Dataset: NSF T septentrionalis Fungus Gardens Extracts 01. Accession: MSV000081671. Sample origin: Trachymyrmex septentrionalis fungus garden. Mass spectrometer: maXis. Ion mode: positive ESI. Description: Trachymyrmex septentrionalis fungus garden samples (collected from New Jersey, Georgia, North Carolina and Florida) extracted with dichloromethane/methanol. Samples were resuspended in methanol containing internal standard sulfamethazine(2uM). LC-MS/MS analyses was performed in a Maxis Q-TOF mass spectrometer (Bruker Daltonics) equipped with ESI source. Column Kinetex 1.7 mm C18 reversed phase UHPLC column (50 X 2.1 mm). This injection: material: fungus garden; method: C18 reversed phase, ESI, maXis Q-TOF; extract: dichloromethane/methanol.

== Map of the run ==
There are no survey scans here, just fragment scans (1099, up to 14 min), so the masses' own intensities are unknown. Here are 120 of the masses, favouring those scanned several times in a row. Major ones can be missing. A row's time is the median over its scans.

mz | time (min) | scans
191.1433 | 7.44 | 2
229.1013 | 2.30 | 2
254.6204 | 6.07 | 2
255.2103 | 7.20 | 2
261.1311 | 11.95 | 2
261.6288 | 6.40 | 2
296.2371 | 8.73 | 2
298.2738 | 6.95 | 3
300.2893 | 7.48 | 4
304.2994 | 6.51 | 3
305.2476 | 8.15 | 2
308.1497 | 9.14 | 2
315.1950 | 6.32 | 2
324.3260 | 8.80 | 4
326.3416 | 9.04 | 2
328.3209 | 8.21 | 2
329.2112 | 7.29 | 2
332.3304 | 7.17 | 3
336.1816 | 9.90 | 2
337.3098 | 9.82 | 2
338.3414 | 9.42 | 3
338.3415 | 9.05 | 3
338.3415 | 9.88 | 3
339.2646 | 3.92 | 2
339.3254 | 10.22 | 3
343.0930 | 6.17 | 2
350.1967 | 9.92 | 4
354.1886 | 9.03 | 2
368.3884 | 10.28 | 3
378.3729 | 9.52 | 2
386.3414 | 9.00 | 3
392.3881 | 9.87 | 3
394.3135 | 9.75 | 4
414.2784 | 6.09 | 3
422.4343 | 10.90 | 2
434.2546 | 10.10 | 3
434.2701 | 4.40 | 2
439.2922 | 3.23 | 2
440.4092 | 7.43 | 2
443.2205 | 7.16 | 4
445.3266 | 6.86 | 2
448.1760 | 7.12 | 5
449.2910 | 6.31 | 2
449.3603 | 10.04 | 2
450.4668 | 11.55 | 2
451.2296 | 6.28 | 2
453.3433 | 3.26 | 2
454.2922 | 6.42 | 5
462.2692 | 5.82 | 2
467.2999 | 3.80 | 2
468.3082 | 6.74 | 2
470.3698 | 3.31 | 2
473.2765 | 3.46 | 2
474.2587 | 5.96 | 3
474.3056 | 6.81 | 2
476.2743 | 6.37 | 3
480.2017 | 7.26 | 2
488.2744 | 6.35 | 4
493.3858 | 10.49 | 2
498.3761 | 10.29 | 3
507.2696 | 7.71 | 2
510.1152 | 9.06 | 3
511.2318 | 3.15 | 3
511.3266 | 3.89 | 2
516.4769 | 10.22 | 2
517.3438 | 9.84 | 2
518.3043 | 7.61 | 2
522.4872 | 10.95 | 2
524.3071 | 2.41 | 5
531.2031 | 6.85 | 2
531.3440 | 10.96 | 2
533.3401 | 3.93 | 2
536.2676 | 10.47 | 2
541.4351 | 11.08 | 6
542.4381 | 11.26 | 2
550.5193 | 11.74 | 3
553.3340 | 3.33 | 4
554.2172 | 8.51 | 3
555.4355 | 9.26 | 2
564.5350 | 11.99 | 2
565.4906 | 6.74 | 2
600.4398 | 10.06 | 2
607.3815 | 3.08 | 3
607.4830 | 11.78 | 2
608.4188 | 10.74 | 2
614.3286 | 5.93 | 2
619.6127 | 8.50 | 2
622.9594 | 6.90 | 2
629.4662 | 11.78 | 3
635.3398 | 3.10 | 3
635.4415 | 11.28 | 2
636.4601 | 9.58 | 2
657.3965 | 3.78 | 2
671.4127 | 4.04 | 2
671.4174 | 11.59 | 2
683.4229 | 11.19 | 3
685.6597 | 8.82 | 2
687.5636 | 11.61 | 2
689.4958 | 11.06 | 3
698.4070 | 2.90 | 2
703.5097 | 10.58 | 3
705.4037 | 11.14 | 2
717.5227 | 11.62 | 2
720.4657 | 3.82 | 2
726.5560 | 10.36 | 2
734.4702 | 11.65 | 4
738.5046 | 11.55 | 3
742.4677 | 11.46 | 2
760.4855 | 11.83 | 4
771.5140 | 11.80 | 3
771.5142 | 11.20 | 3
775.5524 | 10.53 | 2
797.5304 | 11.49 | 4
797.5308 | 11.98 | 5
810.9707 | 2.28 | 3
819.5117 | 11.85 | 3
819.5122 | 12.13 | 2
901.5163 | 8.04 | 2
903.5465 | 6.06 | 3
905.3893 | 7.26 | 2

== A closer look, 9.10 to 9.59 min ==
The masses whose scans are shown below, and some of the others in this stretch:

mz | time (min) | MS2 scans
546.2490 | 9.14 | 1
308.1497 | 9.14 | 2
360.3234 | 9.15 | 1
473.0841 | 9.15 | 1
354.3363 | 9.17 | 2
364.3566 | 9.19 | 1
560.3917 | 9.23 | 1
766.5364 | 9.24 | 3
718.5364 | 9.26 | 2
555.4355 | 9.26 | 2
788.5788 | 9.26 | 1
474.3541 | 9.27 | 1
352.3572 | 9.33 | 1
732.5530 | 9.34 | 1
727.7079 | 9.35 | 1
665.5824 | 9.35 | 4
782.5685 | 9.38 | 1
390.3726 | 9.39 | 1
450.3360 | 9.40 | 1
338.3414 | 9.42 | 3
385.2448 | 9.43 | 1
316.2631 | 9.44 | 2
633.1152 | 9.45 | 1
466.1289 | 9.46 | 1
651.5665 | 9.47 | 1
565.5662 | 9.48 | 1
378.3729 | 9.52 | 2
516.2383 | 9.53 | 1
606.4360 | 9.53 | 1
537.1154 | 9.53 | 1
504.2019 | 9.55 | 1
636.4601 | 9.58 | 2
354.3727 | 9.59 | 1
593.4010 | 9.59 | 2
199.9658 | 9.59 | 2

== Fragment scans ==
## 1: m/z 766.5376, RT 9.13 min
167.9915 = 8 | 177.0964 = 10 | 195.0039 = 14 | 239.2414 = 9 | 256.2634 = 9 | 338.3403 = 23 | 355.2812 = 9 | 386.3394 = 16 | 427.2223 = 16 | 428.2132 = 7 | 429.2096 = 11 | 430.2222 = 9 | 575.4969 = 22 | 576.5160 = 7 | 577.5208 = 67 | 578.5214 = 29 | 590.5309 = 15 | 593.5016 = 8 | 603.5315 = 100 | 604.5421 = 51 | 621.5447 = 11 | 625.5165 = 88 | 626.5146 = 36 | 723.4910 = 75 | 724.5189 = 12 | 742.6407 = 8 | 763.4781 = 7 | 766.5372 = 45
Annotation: A weak lead: PE 38:5, C43H76NO8P, [M+H]+.
Peak assignments: 256.2634 = C16H34NO+; 338.3403 = C22H44NO+; 427.2223 = C22H36O6P+; 576.5160 = C40H66NO+; 590.5309 = C41H68NO+; 603.5315 = C39H71O4+; 621.5447 = C39H73O5+; 626.5146 = C40H68NO4+; 766.5372 = precursor

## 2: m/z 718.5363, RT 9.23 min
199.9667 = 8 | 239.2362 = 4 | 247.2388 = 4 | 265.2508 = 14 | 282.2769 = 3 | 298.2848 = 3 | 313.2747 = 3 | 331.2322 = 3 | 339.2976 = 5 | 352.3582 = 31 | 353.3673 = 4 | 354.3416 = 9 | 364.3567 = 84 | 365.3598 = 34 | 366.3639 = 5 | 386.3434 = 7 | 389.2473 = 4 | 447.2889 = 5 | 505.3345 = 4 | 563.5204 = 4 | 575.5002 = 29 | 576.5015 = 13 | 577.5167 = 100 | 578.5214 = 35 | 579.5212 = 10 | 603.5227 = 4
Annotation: Fragments are those of a phosphatidylethanolamine. Mass fits PE 34:1, C39H76NO8P, as [M+H]+. Only the total of carbons and double bonds is known.
Peak assignments: 352.3582 = C23H46NO+; 364.3567 = C24H46NO+; 575.5002 = C37H67O4+; 577.5167 = C37H69O4+

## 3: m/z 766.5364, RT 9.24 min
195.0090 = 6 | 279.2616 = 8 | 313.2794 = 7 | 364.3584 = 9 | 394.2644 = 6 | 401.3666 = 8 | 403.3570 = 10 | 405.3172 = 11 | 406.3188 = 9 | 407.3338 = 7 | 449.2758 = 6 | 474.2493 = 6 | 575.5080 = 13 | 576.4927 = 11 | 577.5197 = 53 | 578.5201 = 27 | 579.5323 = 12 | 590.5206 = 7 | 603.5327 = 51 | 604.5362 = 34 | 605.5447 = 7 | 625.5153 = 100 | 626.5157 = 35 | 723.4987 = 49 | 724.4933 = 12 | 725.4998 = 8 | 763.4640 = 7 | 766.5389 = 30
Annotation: Ion formula probably C43H77NO8P+. Likely class: Glycerophospholipids.
Peak assignments: 364.3584 = C24H46NO+; 403.3570 = C27H47O2+; 575.5080 = C40H65NO+•; 577.5197 = C37H69O4+; 579.5323 = C37H71O4+; 603.5327 = C39H71O4+; 723.4987 = C41H72O8P+ (C2H5N lost); 724.4933 = C40H71NO8P+ (C3H6 lost); 766.5389 = precursor

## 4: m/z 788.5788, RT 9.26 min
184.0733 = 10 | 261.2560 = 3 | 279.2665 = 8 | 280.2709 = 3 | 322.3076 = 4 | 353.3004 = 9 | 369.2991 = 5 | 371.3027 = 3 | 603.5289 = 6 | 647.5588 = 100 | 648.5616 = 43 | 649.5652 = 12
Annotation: The ion is C43H83NO9P+. Likely class: Glycerophospholipids.
Peak assignments: 184.0733 = C5H15NO4P+; 369.2991 = C22H41O4+; 647.5588 = C41H75O5+

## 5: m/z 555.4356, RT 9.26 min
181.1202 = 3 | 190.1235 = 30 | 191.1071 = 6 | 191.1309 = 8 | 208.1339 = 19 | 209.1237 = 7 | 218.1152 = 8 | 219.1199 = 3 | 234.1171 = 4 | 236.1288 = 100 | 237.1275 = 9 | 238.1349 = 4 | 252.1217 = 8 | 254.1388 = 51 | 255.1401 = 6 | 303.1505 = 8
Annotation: C31H59N2O6+; most likely C31H55NO6 as [M+NH4]+. No structure assigned. Another ion of the same compound would help confirm this.
Peak assignments: 191.1071 = C12H15O2+; 208.1339 = C12H18NO2+; 236.1288 = C13H18NO3+; 237.1275 = C17H17O+; 252.1217 = C13H18NO4+; 254.1388 = C13H20NO4+

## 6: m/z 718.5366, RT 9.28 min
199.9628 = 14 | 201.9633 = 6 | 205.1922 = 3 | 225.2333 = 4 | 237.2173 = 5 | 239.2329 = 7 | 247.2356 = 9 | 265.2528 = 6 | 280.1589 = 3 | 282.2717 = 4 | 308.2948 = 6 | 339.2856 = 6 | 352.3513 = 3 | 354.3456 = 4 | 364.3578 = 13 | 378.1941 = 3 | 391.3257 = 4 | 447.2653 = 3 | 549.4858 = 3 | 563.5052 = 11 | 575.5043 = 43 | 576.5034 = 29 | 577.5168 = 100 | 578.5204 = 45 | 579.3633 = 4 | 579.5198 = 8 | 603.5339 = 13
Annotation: Lipid: PE 34:1 (C39H76NO8P, [M+H]+). Only the total of carbons and double bonds is known.
Peak assignments: 265.2528 = C18H33O+; 308.2948 = C20H38NO+; 364.3578 = C24H46NO+; 563.5052 = C36H67O4+; 575.5043 = C37H67O4+; 577.5168 = C37H69O4+

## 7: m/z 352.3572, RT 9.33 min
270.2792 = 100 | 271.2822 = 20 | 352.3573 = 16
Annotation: C23H46NO+; most likely C23H45NO as [M+H]+. No structure assigned.
Peak assignments: 270.2792 = C17H36NO+ (C6H10 lost); 352.3573 = precursor
Ranked candidates for C23H45NO [M+H]+: N-cyclohexylheptadecanamide, CCCCCCCCCCCCCCCCC(=O)NC1CCCCC1 25%; CCCCCCCCCCCCCCCC(=O)N(C)C1CCCCC1 (in silico) 4%; other 71%

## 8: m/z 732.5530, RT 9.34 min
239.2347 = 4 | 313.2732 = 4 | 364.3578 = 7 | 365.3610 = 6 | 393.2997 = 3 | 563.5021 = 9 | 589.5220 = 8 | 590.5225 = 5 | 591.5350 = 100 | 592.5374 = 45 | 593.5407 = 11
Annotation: Level 3: PE 35:1 | C40H78NO8P | [M+H]+.
Peak assignments: 364.3578 = C24H46NO+; 563.5021 = C36H67O4+; 591.5350 = C38H71O4+

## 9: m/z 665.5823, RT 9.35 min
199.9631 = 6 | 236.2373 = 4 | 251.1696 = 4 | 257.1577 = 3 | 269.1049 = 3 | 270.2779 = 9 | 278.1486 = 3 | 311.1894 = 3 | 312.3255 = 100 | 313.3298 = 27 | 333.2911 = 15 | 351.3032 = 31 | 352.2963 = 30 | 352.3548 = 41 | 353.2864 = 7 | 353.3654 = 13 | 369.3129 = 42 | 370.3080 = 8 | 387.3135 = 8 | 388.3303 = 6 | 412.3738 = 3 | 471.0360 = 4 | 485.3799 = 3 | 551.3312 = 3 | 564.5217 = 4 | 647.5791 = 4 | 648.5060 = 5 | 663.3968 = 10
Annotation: C40H77N2O5+; most likely C40H76N2O5 as [M+H]+. No structure assigned. Likely class: Carboxylic acids and derivatives. A better scan would help confirm this.
Peak assignments: 236.2373 = C16H30N+; 270.2779 = C17H36NO+; 312.3255 = C20H42NO+; 333.2911 = C21H37N2O+; 351.3032 = C26H39+
Ranked candidates for C40H76N2O5 [M+H]+: CCCCCCCCCCCCCC(CC(=O)NC(CCCN)C(=O)O)OC(=O)CCCCCCCCCC1CC1CCCCCC 19%; CCCCCCCCCC=CCCCCCCCC(=O)OC(CCCCCCCC)CCCCCCC(=O)NC(CCCN)C(=O)O 16%; other 65%

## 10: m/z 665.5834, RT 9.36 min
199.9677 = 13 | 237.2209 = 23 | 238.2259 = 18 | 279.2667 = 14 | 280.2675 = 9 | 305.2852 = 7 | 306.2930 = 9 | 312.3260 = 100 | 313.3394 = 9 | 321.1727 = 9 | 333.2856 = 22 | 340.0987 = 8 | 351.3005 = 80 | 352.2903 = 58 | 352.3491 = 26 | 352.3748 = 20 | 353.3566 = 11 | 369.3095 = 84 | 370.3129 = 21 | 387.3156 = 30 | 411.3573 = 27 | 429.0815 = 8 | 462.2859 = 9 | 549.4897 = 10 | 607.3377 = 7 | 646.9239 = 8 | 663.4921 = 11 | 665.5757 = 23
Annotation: Ion formula probably C40H77N2O5+. Likely class: Carboxylic acids and derivatives.
Peak assignments: 237.2209 = C16H29O+; 279.2667 = C19H35O+; 312.3260 = C20H42NO+; 351.3005 = C21H39N2O2+; 369.3095 = C21H41N2O3+; 411.3573 = C24H47N2O3+; 665.5757 = precursor

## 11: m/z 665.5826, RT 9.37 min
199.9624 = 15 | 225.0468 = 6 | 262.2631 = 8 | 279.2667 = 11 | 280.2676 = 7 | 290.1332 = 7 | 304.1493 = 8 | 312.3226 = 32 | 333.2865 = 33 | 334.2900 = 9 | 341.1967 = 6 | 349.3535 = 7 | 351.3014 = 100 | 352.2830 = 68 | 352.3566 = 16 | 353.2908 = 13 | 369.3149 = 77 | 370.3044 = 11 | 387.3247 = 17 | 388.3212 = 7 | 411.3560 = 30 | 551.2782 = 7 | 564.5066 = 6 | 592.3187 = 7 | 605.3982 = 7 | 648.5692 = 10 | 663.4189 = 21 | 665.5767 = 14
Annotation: Ion formula probably C40H77N2O5+.
Peak assignments: 279.2667 = C19H35O+; 351.3014 = C21H39N2O2+; 352.2830 = C21H38NO3+; 352.3566 = C23H46NO+; 411.3560 = C24H47N2O3+; 665.5767 = precursor

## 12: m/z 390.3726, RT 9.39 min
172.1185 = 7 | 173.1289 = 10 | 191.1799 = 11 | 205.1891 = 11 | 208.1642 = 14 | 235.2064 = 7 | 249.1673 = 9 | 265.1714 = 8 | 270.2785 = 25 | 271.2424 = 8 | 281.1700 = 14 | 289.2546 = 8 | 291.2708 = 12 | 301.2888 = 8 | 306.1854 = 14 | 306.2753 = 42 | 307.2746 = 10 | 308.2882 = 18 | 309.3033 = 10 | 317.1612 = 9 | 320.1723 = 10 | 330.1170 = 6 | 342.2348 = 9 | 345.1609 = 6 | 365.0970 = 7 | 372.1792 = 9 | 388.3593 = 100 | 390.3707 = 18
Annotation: Ion formula probably C26H48NO+. A better scan would help confirm this.

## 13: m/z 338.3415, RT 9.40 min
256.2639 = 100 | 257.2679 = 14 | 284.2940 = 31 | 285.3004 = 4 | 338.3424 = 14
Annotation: [M+H]+ of C22H43NO; probably N-cyclohexylhexadecanamide, CCCCCCCCCCCCCCCC(=O)NC1CCCCC1 or a near isomer. Likely class: Fatty Acyls.
Peak assignments: 256.2639 = C16H34NO+ (C6H10 lost); 284.2940 = C18H38NO+ (C4H6 lost); 338.3424 = precursor

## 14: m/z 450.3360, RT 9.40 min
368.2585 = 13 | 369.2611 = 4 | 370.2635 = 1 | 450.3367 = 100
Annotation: Ion formula probably C30H44NO2+.
Peak assignments: 368.2585 = C24H34NO2+ (C6H10 lost); 450.3367 = precursor

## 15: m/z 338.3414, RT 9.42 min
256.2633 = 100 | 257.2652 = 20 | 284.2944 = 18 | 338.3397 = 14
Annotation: [M+H]+ of C22H43NO; probably N-cyclohexylhexadecanamide, CCCCCCCCCCCCCCCC(=O)NC1CCCCC1 or a near isomer. Likely class: Fatty Acyls.
Peak assignments: 256.2633 = C16H34NO+ (C6H10 lost); 284.2944 = C18H38NO+ (C4H6 lost); 338.3397 = precursor

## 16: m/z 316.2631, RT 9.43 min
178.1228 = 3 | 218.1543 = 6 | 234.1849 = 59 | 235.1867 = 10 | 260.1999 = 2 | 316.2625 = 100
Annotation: C21H34NO+; most likely C21H33NO as [M+H]+. No structure assigned.
Peak assignments: 178.1228 = C11H16NO+; 218.1543 = C14H20NO+ (C7H14 lost); 234.1849 = C15H24NO+ (C6H10 lost); 316.2625 = precursor
Ranked candidates for C21H33NO [M+H]+: 2,6-ditert-butyl-4-(cyclohexyliminomethyl)phenol, CC(C)(C)c1cc(C=NC2CCCCC2)cc(C(C)(C)C)c1O 28%; 2,4-ditert-butyl-6-(cyclohexyliminomethyl)phenol, CC(C)(C)c1cc(C=NC2CCCCC2)c(O)c(C(C)(C)C)c1 26%; other 46%

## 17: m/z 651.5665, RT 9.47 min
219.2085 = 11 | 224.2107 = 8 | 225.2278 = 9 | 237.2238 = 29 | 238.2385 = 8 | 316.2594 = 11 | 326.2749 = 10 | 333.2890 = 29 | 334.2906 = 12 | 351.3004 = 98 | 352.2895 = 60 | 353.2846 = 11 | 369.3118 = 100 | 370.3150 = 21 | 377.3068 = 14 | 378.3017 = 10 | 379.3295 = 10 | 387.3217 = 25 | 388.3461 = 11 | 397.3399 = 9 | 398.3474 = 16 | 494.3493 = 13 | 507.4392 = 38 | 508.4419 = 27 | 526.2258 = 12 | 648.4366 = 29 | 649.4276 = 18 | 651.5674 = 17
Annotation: Ion formula probably C39H75N2O5+.
Peak assignments: 333.2890 = C21H37N2O+; 351.3004 = C21H39N2O2+; 353.2846 = C25H37O+; 369.3118 = C21H41N2O3+; 378.3017 = C23H40NO3+; 387.3217 = C21H43N2O4+; 388.3461 = C25H44N2O+•; 507.4392 = C32H59O4+; 651.5674 = precursor

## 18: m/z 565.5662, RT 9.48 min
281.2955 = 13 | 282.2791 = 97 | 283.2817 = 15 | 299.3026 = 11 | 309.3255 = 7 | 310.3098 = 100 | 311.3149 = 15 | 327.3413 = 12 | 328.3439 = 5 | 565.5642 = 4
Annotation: [M+H]+ of C36H72N2O2; probably N-[2-(hexadecanoylamino)ethyl]octadecanamide, CCCCCCCCCCCCCCCCCC(=O)NCCNC(=O)CCCCCCCCCCCCCCC or a near isomer. Likely class: Fatty Acyls. A better scan would help confirm this.
Peak assignments: 281.2955 = C18H37N2+; 282.2791 = C18H36NO+; 309.3255 = C20H41N2+; 310.3098 = C20H40NO+; 565.5642 = precursor

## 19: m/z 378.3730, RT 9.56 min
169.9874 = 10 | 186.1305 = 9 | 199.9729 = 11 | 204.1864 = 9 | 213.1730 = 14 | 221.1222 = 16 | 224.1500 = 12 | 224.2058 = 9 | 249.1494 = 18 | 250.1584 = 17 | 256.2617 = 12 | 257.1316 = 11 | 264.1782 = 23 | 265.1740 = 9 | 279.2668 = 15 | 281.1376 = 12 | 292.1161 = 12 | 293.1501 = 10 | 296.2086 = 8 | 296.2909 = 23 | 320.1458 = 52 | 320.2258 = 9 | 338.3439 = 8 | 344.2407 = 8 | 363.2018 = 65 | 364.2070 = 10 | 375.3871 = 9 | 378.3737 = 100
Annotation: Ion formula probably C25H48NO+. A better scan would help confirm this.

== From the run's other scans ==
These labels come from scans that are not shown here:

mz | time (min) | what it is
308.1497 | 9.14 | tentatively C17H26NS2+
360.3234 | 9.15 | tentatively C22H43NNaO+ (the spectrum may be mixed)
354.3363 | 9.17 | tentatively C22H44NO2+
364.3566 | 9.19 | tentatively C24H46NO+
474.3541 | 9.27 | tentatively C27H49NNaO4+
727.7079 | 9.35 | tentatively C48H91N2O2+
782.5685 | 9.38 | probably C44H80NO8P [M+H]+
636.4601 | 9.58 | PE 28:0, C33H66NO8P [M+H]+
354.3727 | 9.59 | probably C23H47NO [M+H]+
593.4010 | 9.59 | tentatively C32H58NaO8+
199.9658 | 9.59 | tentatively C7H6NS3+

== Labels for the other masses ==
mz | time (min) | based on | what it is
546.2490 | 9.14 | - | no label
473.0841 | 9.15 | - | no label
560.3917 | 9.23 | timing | probably [M+Na]+ of the molecule that gives 555.4355 (C31H55NO6)
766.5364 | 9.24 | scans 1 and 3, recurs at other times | tentatively PE 38:5, C43H76NO8P [M+H]+ (perhaps background, or a peak's tail)
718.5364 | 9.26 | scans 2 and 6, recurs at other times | PE 34:1, C39H76NO8P [M+H]+ (perhaps background, or a peak's tail)
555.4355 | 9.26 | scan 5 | probably C31H55NO6 [M+NH4]+
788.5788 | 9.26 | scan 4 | C43H83NO9P+
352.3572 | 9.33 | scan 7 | probably C23H45NO [M+H]+
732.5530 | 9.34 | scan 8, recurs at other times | PE 35:1, C40H78NO8P [M+H]+ (perhaps background, or a peak's tail)
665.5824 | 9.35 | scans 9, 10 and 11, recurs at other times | probably C40H76N2O5 [M+H]+ (perhaps background, or a peak's tail)
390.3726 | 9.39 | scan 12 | tentatively C26H48NO+
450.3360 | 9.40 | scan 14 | tentatively C30H44NO2+
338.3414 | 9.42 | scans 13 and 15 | likely N-cyclohexylhexadecanamide or an isomer, C22H43NO [M+H]+, usually a lab contaminant
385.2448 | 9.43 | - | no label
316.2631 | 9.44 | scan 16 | probably C21H33NO [M+H]+
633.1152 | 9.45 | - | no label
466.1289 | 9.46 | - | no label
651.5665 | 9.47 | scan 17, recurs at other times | tentatively C39H75N2O5+ (perhaps background, or a peak's tail)
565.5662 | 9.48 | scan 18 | likely N-[2-(hexadecanoylamino)ethyl]octadecanamide or an isomer, C36H72N2O2 [M+H]+, usually a lab contaminant
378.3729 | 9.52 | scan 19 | tentatively C25H48NO+
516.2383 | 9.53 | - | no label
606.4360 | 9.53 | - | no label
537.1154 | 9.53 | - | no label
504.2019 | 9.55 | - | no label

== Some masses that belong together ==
- At 9.26 min, 2 masses probably come from one molecule, C31H55NO6: 555.4355 [M+NH4]+ and 560.3917 [M+Na]+.